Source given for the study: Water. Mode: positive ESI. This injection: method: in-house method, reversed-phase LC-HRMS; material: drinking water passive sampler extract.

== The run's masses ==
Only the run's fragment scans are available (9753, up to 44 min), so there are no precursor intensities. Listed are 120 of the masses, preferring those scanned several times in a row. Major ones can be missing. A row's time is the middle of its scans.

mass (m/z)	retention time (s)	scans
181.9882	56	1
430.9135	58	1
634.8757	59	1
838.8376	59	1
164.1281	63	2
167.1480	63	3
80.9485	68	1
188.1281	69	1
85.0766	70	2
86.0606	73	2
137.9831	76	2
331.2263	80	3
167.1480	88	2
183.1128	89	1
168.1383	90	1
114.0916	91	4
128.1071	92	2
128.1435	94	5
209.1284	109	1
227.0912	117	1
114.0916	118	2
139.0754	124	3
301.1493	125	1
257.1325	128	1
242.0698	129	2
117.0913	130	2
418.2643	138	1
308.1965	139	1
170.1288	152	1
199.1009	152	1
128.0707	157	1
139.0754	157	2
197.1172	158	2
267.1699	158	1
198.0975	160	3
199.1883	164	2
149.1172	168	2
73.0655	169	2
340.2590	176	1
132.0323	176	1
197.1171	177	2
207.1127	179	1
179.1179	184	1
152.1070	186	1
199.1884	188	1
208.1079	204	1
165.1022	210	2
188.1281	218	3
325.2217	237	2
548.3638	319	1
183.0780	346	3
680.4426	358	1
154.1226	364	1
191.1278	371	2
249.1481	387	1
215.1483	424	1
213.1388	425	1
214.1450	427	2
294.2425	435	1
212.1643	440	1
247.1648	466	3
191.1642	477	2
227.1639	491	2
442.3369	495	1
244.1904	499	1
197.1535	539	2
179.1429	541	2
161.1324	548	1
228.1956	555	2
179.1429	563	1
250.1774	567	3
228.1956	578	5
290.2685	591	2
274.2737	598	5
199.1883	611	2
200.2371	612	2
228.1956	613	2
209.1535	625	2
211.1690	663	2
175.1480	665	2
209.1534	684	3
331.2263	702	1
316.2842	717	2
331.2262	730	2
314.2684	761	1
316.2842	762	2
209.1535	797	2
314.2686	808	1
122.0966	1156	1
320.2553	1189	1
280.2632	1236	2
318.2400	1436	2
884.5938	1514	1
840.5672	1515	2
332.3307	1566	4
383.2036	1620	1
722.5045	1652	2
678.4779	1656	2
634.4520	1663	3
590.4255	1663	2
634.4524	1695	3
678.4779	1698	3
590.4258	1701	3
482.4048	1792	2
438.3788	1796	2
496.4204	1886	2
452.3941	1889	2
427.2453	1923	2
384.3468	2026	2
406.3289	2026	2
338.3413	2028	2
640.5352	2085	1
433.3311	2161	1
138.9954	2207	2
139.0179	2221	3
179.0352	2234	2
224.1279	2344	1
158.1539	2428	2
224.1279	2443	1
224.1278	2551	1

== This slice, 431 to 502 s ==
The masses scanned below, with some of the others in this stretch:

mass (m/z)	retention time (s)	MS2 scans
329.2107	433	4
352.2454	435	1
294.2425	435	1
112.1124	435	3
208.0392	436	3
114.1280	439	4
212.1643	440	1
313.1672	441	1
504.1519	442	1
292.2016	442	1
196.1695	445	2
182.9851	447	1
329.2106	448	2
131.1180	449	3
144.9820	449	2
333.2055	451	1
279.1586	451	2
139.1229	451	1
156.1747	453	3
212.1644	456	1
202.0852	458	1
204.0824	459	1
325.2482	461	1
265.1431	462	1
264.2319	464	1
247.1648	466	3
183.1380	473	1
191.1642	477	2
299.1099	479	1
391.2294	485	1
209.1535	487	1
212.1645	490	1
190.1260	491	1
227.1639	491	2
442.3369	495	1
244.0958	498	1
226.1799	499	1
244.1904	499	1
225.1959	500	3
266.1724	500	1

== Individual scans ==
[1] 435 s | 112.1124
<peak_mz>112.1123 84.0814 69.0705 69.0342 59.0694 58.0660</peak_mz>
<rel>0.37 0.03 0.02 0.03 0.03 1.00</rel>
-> Ion formula probably C7H14N+. This spectrum alone may not be enough to confirm it.
Peak assignments: 58.0660: C3H8N+ (C4H6 lost); 112.1123: C7H14N+ (precursor)
Candidates for C7H14N [M]+, with the chance of each: 1,1-dimethyl-3,6-dihydro-2H-pyridin-1-ium, C[N+]1(C)CC=CCC1: 0.22; something else: 0.78

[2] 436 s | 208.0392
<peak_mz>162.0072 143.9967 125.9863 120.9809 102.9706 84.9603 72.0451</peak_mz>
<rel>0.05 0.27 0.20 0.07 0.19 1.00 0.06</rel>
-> Probably not a sample metabolite as such: calcium adduct ion, CaC7H10N3O2+.

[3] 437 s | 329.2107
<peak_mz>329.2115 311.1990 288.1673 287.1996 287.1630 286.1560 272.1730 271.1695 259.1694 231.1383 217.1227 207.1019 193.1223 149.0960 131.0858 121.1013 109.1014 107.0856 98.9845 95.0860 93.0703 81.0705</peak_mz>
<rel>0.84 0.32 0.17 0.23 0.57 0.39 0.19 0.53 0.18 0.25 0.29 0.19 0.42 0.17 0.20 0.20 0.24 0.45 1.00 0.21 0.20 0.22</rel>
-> C21H29O3+; most likely C21H28O3 as [M+H]+. No structure assigned. Class: Benzopyrans.
Peak assignments: 81.0705: C6H9+; 93.0703: C7H9+; 95.0860: C7H11+; 107.0856: C8H11+; 109.1014: C8H13+; 121.1013: C9H13+; 131.0858: C10H11+ (C11H18O3 lost); 149.0960: C10H13O+ (C11H16O2 lost); 193.1223: C12H17O2+ (C9H12O lost); 207.1019: C12H15O3+ (C9H14 lost); 217.1227: C14H17O2+ (C7H12O lost); 231.1383: C15H19O2+ (C6H10O lost); 259.1694: C17H23O2+ (C4H6O lost); 271.1695: C18H23O2+ (C3H6O lost); 286.1560: C18H22O3+•; 287.1996: C19H27O2+ (C2H2O lost); 329.2115: C21H29O3+ (precursor)
Candidates for C21H28O3 [M+H]+, with the chance of each: CCCCCc1cc(O)c2c(c1)OC(C)(C)C1=C2C(=O)C(C)CC1: 0.08; CCCCCc1cc(O)c2c(c1)OC(C)(C)C1=C2CC(C)CC1=O: 0.08; something else: 0.84

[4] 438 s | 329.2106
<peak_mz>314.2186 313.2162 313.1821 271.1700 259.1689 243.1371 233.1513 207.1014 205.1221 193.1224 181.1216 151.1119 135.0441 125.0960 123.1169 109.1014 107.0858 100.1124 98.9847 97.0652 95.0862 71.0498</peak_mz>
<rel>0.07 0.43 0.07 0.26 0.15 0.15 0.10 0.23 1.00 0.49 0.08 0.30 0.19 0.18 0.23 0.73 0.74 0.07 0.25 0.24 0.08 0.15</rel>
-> C21H29O3+; most likely C21H28O3 as [M+H]+. No structure assigned.
Peak assignments: 71.0498: C4H7O+; 95.0862: C7H11+; 97.0652: C6H9O+; 107.0858: C8H11+; 109.1014: C8H13+; 123.1169: C9H15+; 125.0960: C8H13O+; 135.0441: C8H7O2+ (C13H22O lost); 151.1119: C10H15O+ (C11H14O2 lost); 181.1216: C11H17O2+ (C10H12O lost); 193.1224: C12H17O2+ (C9H12O lost); 205.1221: C13H17O2+ (C8H12O lost); 207.1014: C12H15O3+ (C9H14 lost); 243.1371: C16H19O2+ (C5H10O lost); 259.1689: C17H23O2+ (C4H6O lost); 271.1700: C18H23O2+ (C3H6O lost)

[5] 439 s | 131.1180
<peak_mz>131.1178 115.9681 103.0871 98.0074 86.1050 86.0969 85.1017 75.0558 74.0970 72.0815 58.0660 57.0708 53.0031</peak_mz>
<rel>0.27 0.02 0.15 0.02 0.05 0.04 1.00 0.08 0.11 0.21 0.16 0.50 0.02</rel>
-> C6H15N2O+; most likely C6H14N2O as [M+H]+. No structure assigned.
Peak assignments: 57.0708: C4H9+ (C2H6N2O lost); 58.0660: C3H8N+ (C3H7NO lost); 72.0815: C4H10N+ (C2H5NO lost); 74.0970: C4H12N+ (C2H3NO lost); 75.0558: C2H7N2O+ (C4H8 lost); 103.0871: C4H11N2O+ (C2H4 lost); 131.1178: C6H15N2O+ (precursor)
Candidates for C6H14N2O [M+H]+, with the chance of each: N-butyl-N-ethylnitrous amide, CCCCN(CC)N=O: 0.31; something else: 0.69

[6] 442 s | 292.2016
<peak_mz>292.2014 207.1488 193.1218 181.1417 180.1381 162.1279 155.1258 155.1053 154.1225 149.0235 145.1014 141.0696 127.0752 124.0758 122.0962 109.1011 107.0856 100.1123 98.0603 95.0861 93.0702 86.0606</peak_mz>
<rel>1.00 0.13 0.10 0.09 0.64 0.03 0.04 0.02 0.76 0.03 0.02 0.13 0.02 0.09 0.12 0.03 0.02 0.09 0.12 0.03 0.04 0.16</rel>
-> Small ions: 154.1225 C9H16NO+, 141.0696 C11H9+, 124.0758 C7H10NO+, 122.0962 C8H12N+, 100.1123 C6H14N+, 98.0603 C5H8NO+, 93.0702 C7H9+. Formula candidates: C16H26N3O2+, score 0.47.

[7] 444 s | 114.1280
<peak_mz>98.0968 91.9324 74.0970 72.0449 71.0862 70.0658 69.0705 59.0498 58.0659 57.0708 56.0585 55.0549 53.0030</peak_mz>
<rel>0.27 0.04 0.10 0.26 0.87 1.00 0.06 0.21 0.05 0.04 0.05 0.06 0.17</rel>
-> Ion formula probably C7H16N+.
Peak assignments: 55.0549: C4H7+ (C3H9N lost); 57.0708: C4H9+ (C3H7N lost); 58.0659: C3H8N+ (C4H8 lost); 69.0705: C5H9+ (C2H7N lost); 70.0658: C4H8N+ (C3H8 lost); 71.0862: C5H11+ (C2H5N lost); 74.0970: C4H12N+ (C3H4 lost); 98.0968: C6H12N+ (CH4 lost)

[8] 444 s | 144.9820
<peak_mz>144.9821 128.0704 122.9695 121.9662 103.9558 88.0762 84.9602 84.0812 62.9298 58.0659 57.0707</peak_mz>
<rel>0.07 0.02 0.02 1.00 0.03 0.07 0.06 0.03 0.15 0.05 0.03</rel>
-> Probably not a sample metabolite as such: iron adduct ion, FeC3H7NO2+. This scan alone may not settle the call.

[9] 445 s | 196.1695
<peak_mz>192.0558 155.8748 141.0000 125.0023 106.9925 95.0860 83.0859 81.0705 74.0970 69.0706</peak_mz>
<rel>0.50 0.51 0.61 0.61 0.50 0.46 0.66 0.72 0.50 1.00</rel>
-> Ion formula probably C12H22NO+.
Peak assignments: 69.0706: C5H9+ (C7H13NO lost); 74.0970: C4H12N+ (C8H10O lost); 81.0705: C6H9+ (C6H13NO lost); 83.0859: C6H11+ (C6H11NO lost); 95.0860: C7H11+ (C5H11NO lost)

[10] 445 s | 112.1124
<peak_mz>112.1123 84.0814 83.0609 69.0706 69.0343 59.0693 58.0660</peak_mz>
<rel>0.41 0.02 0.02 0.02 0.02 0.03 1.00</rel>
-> Ion formula probably C7H14N+. This spectrum alone may not be enough to confirm it.
Peak assignments: 58.0660: C3H8N+ (C4H6 lost); 112.1123: C7H14N+ (precursor)
Candidates for C7H14N [M]+, with the chance of each: 1,1-dimethyl-3,6-dihydro-2H-pyridin-1-ium, C[N+]1(C)CC=CCC1: 0.22; something else: 0.78

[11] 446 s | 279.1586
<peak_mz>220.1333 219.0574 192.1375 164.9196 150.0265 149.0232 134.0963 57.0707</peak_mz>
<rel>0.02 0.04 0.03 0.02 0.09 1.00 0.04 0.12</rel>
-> C16H23O4+; most likely C16H22O4 as [M+H]+. No structure assigned. Class: Benzene and substituted derivatives. This scan alone may not settle the call.
Peak assignments: 57.0707: C4H9+; 149.0232: C8H5O3+ (C8H18O lost)
Candidates for C16H22O4 [M+H]+, with the chance of each: Dibutyl phthalate, CCCCOC(=O)c1ccccc1C(=O)OCCCC: 0.25; Diisobutyl phthalate, CC(C)COC(=O)c1ccccc1C(=O)OCC(C)C: 0.14; something else: 0.61

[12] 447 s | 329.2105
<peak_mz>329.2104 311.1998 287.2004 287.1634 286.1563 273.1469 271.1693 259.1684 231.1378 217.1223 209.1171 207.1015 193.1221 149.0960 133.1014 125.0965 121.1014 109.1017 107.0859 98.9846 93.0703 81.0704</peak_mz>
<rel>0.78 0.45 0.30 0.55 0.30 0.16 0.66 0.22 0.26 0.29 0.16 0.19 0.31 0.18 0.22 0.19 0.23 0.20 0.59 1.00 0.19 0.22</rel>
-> C21H29O3+; most likely C21H28O3 as [M+H]+. No structure assigned. Class: Benzopyrans.
Peak assignments: 81.0704: C6H9+; 93.0703: C7H9+; 107.0859: C8H11+; 109.1017: C8H13+; 121.1014: C9H13+; 125.0965: C8H13O+; 133.1014: C10H13+ (C11H16O3 lost); 149.0960: C10H13O+ (C11H16O2 lost); 193.1221: C12H17O2+ (C9H12O lost); 207.1015: C12H15O3+ (C9H14 lost); 209.1171: C12H17O3+ (C9H12 lost); 217.1223: C14H17O2+ (C7H12O lost); 231.1378: C15H19O2+ (C6H10O lost); 259.1684: C17H23O2+ (C4H6O lost); 271.1693: C18H23O2+ (C3H6O lost); 286.1563: C18H22O3+•; 287.1634: C18H23O3+ (C3H6 lost); 287.2004: C19H27O2+ (C2H2O lost); 311.1998: C21H27O2+ (H2O lost); 329.2104: C21H29O3+ (precursor)
Candidates for C21H28O3 [M+H]+, with the chance of each: CCCCCc1cc(O)c2c(c1)OC(C)(C)C1=C2C(=O)C(C)CC1: 0.08; CCCCCc1cc(O)c2c(c1)OC(C)(C)C1=C2CC(C)CC1=O: 0.08; something else: 0.84

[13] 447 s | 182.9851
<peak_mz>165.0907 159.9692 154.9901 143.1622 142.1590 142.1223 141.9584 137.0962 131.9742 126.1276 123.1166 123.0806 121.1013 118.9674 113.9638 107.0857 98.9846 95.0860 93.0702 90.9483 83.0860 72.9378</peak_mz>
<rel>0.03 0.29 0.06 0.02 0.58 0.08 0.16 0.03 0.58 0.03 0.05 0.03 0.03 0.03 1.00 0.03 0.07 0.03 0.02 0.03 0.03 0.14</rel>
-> Unassigned.

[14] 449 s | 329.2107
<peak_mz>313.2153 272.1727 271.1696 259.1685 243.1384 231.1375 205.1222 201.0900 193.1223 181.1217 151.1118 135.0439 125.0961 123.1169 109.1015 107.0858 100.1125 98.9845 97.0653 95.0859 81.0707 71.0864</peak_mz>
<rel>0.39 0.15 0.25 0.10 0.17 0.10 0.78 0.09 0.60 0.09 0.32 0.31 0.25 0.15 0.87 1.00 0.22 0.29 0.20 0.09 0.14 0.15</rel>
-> C21H29O3+; most likely C21H28O3 as [M+H]+. No structure assigned.
Peak assignments: 71.0864: C5H11+; 81.0707: C6H9+; 95.0859: C7H11+; 97.0653: C6H9O+; 107.0858: C8H11+; 109.1015: C8H13+; 123.1169: C9H15+; 125.0961: C8H13O+; 135.0439: C8H7O2+ (C13H22O lost); 151.1118: C10H15O+ (C11H14O2 lost); 181.1217: C11H17O2+ (C10H12O lost); 193.1223: C12H17O2+ (C9H12O lost); 201.0900: C13H13O2+ (C8H16O lost); 205.1222: C13H17O2+ (C8H12O lost); 231.1375: C15H19O2+ (C6H10O lost); 243.1384: C16H19O2+ (C5H10O lost); 259.1685: C17H23O2+ (C4H6O lost); 271.1696: C18H23O2+ (C3H6O lost)

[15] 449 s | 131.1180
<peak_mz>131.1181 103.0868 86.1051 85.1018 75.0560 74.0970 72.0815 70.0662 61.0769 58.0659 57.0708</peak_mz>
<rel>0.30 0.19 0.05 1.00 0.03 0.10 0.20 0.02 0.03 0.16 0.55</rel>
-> C6H15N2O+; most likely C6H14N2O as [M+H]+. No structure assigned.
Peak assignments: 57.0708: C4H9+ (C2H6N2O lost); 58.0659: C3H8N+ (C3H7NO lost); 72.0815: C4H10N+ (C2H5NO lost); 74.0970: C4H12N+ (C2H3NO lost); 103.0868: C4H11N2O+ (C2H4 lost); 131.1181: C6H15N2O+ (precursor)
Candidates for C6H14N2O [M+H]+, with the chance of each: N-butyl-N-ethylnitrous amide, CCCCN(CC)N=O: 0.31; something else: 0.69

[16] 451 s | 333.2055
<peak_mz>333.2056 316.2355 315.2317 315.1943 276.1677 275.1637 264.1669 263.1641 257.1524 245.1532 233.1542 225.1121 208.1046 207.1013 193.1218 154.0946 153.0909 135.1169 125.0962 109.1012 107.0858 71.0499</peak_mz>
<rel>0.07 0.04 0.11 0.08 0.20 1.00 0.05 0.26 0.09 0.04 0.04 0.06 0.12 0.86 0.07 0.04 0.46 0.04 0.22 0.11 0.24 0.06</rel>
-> Tentatively Cannabichromanon, CCCCCc1cc(O)c2c(c1)OC(C)(C)C(CCC(C)=O)C2=O or a related isomer (C20H28O4, [M+H]+). Class: Benzopyrans.
Peak assignments: 71.0499: C4H7O+; 107.0858: C8H11+; 109.1012: C8H13+; 125.0962: C8H13O+; 153.0909: C9H13O2+ (C11H16O2 lost); 193.1218: C12H17O2+ (C8H12O2 lost); 207.1013: C12H15O3+ (C8H14O lost); 225.1121: C12H17O4+ (C8H12 lost); 233.1542: C15H21O2+ (C5H8O2 lost); 245.1532: C16H21O2+ (C4H8O2 lost); 263.1641: C16H23O3+ (C4H6O lost); 275.1637: C17H23O3+ (C3H6O lost); 333.2056: C20H29O4+ (precursor)
Candidates for C20H28O4 [M+H]+, with the chance of each: Cannabichromanon, CCCCCc1cc(O)c2c(c1)OC(C)(C)C(CCC(C)=O)C2=O: 0.47; something else: 0.53

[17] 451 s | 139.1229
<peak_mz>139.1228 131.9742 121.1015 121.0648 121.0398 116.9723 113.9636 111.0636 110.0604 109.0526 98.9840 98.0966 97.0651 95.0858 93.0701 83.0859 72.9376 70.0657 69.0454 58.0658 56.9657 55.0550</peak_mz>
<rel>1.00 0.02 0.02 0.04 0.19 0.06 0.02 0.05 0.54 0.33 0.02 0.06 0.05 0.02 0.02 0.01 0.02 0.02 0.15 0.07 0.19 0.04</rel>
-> Ion formula probably C8H15N2+. This spectrum alone may not be enough to confirm it.

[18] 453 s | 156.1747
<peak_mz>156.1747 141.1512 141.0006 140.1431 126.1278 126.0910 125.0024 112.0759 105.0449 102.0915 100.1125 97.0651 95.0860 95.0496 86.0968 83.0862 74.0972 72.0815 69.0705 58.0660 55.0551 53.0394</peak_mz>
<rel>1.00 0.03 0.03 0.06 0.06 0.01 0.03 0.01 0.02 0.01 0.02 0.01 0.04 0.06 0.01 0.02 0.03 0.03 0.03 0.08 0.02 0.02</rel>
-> Ion formula C10H22N+; adduct and structure open. This scan alone may not settle the call.
Peak assignments: 53.0394: C4H5+; 55.0551: C4H7+ (C6H15N lost); 58.0660: C3H8N+ (C7H14 lost); 69.0705: C5H9+ (C5H13N lost); 72.0815: C4H10N+ (C6H12 lost); 74.0972: C4H12N+ (C6H10 lost); 83.0862: C6H11+ (C4H11N lost); 86.0968: C5H12N+ (C5H10 lost); 100.1125: C6H14N+ (C4H8 lost); 126.1278: C8H16N+ (C2H6 lost); 140.1431: C9H18N+ (CH4 lost); 156.1747: C10H22N+ (precursor)

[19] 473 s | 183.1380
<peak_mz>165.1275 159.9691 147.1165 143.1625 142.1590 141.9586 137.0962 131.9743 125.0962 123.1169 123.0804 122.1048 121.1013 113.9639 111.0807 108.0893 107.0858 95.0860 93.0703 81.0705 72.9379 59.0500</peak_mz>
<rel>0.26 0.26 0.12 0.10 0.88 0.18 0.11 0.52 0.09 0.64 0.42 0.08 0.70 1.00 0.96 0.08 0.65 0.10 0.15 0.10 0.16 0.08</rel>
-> C11H19O2+; most likely C11H18O2 as [M+H]+. No structure assigned.
Peak assignments: 59.0500: C3H7O+ (C8H12O lost); 81.0705: C6H9+ (C5H10O2 lost); 93.0703: C7H9+ (C4H10O2 lost); 95.0860: C7H11+ (C4H8O2 lost); 107.0858: C8H11+ (C3H8O2 lost); 111.0807: C7H11O+ (C4H8O lost); 121.1013: C9H13+ (C2H6O2 lost); 123.0804: C8H11O+ (C3H8O lost); 123.1169: C9H15+ (C2H4O2 lost); 125.0962: C8H13O+ (C3H6O lost); 137.0962: C9H13O+ (C2H6O lost); 147.1165: C11H15+ (2 H2O lost); 165.1275: C11H17O+ (H2O lost)

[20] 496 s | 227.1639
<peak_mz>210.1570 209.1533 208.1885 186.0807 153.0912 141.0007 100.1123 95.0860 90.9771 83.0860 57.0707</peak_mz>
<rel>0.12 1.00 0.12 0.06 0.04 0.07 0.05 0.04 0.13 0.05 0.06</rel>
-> C13H23O3+; most likely C13H22O3 as [M+H]+. No structure assigned. This scan alone may not settle the call.
Peak assignments: 57.0707: C4H9+ (C9H14O3 lost); 83.0860: C6H11+ (C7H12O3 lost); 95.0860: C7H11+ (C6H12O3 lost); 153.0912: C9H13O2+ (C4H10O lost); 209.1533: C13H21O2+ (H2O lost)

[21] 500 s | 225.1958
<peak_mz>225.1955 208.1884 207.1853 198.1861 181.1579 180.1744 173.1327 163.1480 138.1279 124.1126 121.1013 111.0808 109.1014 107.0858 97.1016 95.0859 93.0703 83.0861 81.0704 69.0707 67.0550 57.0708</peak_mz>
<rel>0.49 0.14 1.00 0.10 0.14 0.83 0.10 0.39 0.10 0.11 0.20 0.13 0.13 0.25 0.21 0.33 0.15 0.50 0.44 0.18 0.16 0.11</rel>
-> C13H25N2O+; most likely C13H24N2O as [M+H]+. No structure assigned.
Peak assignments: 57.0708: C4H9+ (C9H16N2O lost); 67.0550: C5H7+ (C8H18N2O lost); 69.0707: C5H9+ (C8H16N2O lost); 81.0704: C6H9+ (C7H16N2O lost); 83.0861: C6H11+ (C7H14N2O lost); 93.0703: C7H9+ (C6H16N2O lost); 95.0859: C7H11+ (C6H14N2O lost); 97.1016: C7H13+ (C6H12N2O lost); 107.0858: C8H11+ (C5H14N2O lost); 109.1014: C8H13+ (C5H12N2O lost); 111.0808: C7H11O+ (C6H14N2 lost); 121.1013: C9H13+ (C4H12N2O lost); 124.1126: C8H14N+ (C5H11NO lost); 138.1279: C9H16N+ (C4H9NO lost); 163.1480: C12H19+ (CH6N2O lost); 180.1744: C12H22N+ (CH3NO lost); 181.1579: C12H21O+ (CH4N2 lost); 198.1861: C12H24NO+ (HCN lost); 207.1853: C13H23N2+ (H2O lost); 225.1955: C13H25N2O+ (precursor)

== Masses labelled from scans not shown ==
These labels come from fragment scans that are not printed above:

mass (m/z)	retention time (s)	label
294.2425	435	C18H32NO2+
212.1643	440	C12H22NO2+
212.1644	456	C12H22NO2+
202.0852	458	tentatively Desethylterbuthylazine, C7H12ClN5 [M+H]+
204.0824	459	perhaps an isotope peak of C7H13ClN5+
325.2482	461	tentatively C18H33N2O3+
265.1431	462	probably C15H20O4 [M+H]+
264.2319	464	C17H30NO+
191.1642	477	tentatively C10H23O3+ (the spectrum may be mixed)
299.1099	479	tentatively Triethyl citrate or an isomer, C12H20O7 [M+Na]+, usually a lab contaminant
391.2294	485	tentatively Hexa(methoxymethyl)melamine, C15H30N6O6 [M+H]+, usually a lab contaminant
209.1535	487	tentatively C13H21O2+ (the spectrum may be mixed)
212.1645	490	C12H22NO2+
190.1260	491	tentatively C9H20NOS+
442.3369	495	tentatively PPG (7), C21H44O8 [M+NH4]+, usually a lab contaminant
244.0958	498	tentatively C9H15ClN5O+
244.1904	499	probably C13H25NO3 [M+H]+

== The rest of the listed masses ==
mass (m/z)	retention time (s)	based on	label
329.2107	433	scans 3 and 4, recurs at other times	probably C21H28O3 [M+H]+ (perhaps background, or a peak's tail)
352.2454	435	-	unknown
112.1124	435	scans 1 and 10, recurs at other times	tentatively C7H14N+ (perhaps background, or a peak's tail)
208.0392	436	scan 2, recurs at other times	probably a calcium adduct ion (perhaps background, or a peak's tail)
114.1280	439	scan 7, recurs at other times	tentatively C7H16N+ (perhaps background, or a peak's tail)
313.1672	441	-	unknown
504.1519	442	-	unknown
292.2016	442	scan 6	unknown
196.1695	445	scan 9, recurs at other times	tentatively C12H22NO+ (perhaps background, or a peak's tail)
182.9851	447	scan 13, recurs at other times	unknown (perhaps background, or a peak's tail)
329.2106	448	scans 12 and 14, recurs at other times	probably C21H28O3 [M+H]+ (perhaps background, or a peak's tail)
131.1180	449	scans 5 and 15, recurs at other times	probably C6H14N2O [M+H]+ (perhaps background, or a peak's tail)
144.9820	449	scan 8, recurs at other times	probably an iron adduct ion (perhaps background, or a peak's tail)
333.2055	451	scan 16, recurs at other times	tentatively Cannabichromanon or an isomer, C20H28O4 [M+H]+ (perhaps background, or a peak's tail)
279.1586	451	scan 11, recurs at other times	probably C16H22O4 [M+H]+ (perhaps background, or a peak's tail)
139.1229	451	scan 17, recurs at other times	tentatively C8H15N2+ (perhaps background, or a peak's tail)
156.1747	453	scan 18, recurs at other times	probably C10H22N+ (perhaps background, or a peak's tail)
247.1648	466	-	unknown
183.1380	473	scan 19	probably C11H18O2 [M+H]+
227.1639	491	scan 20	probably C13H22O3 [M+H]+
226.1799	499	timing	probably [M+H-H2O]+ of the molecule that gives 244.1904 (C13H25NO3)
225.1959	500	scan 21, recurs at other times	probably C13H24N2O [M+H]+ (perhaps background, or a peak's tail)
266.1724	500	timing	probably [M+Na]+ of the molecule that gives 244.1904 (C13H25NO3)

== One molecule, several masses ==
- At 499 s, 3 masses probably come from one molecule, C13H25NO3: 244.1904 [M+H]+, 266.1724 [M+Na]+ and 226.1799 [M+H-H2O]+.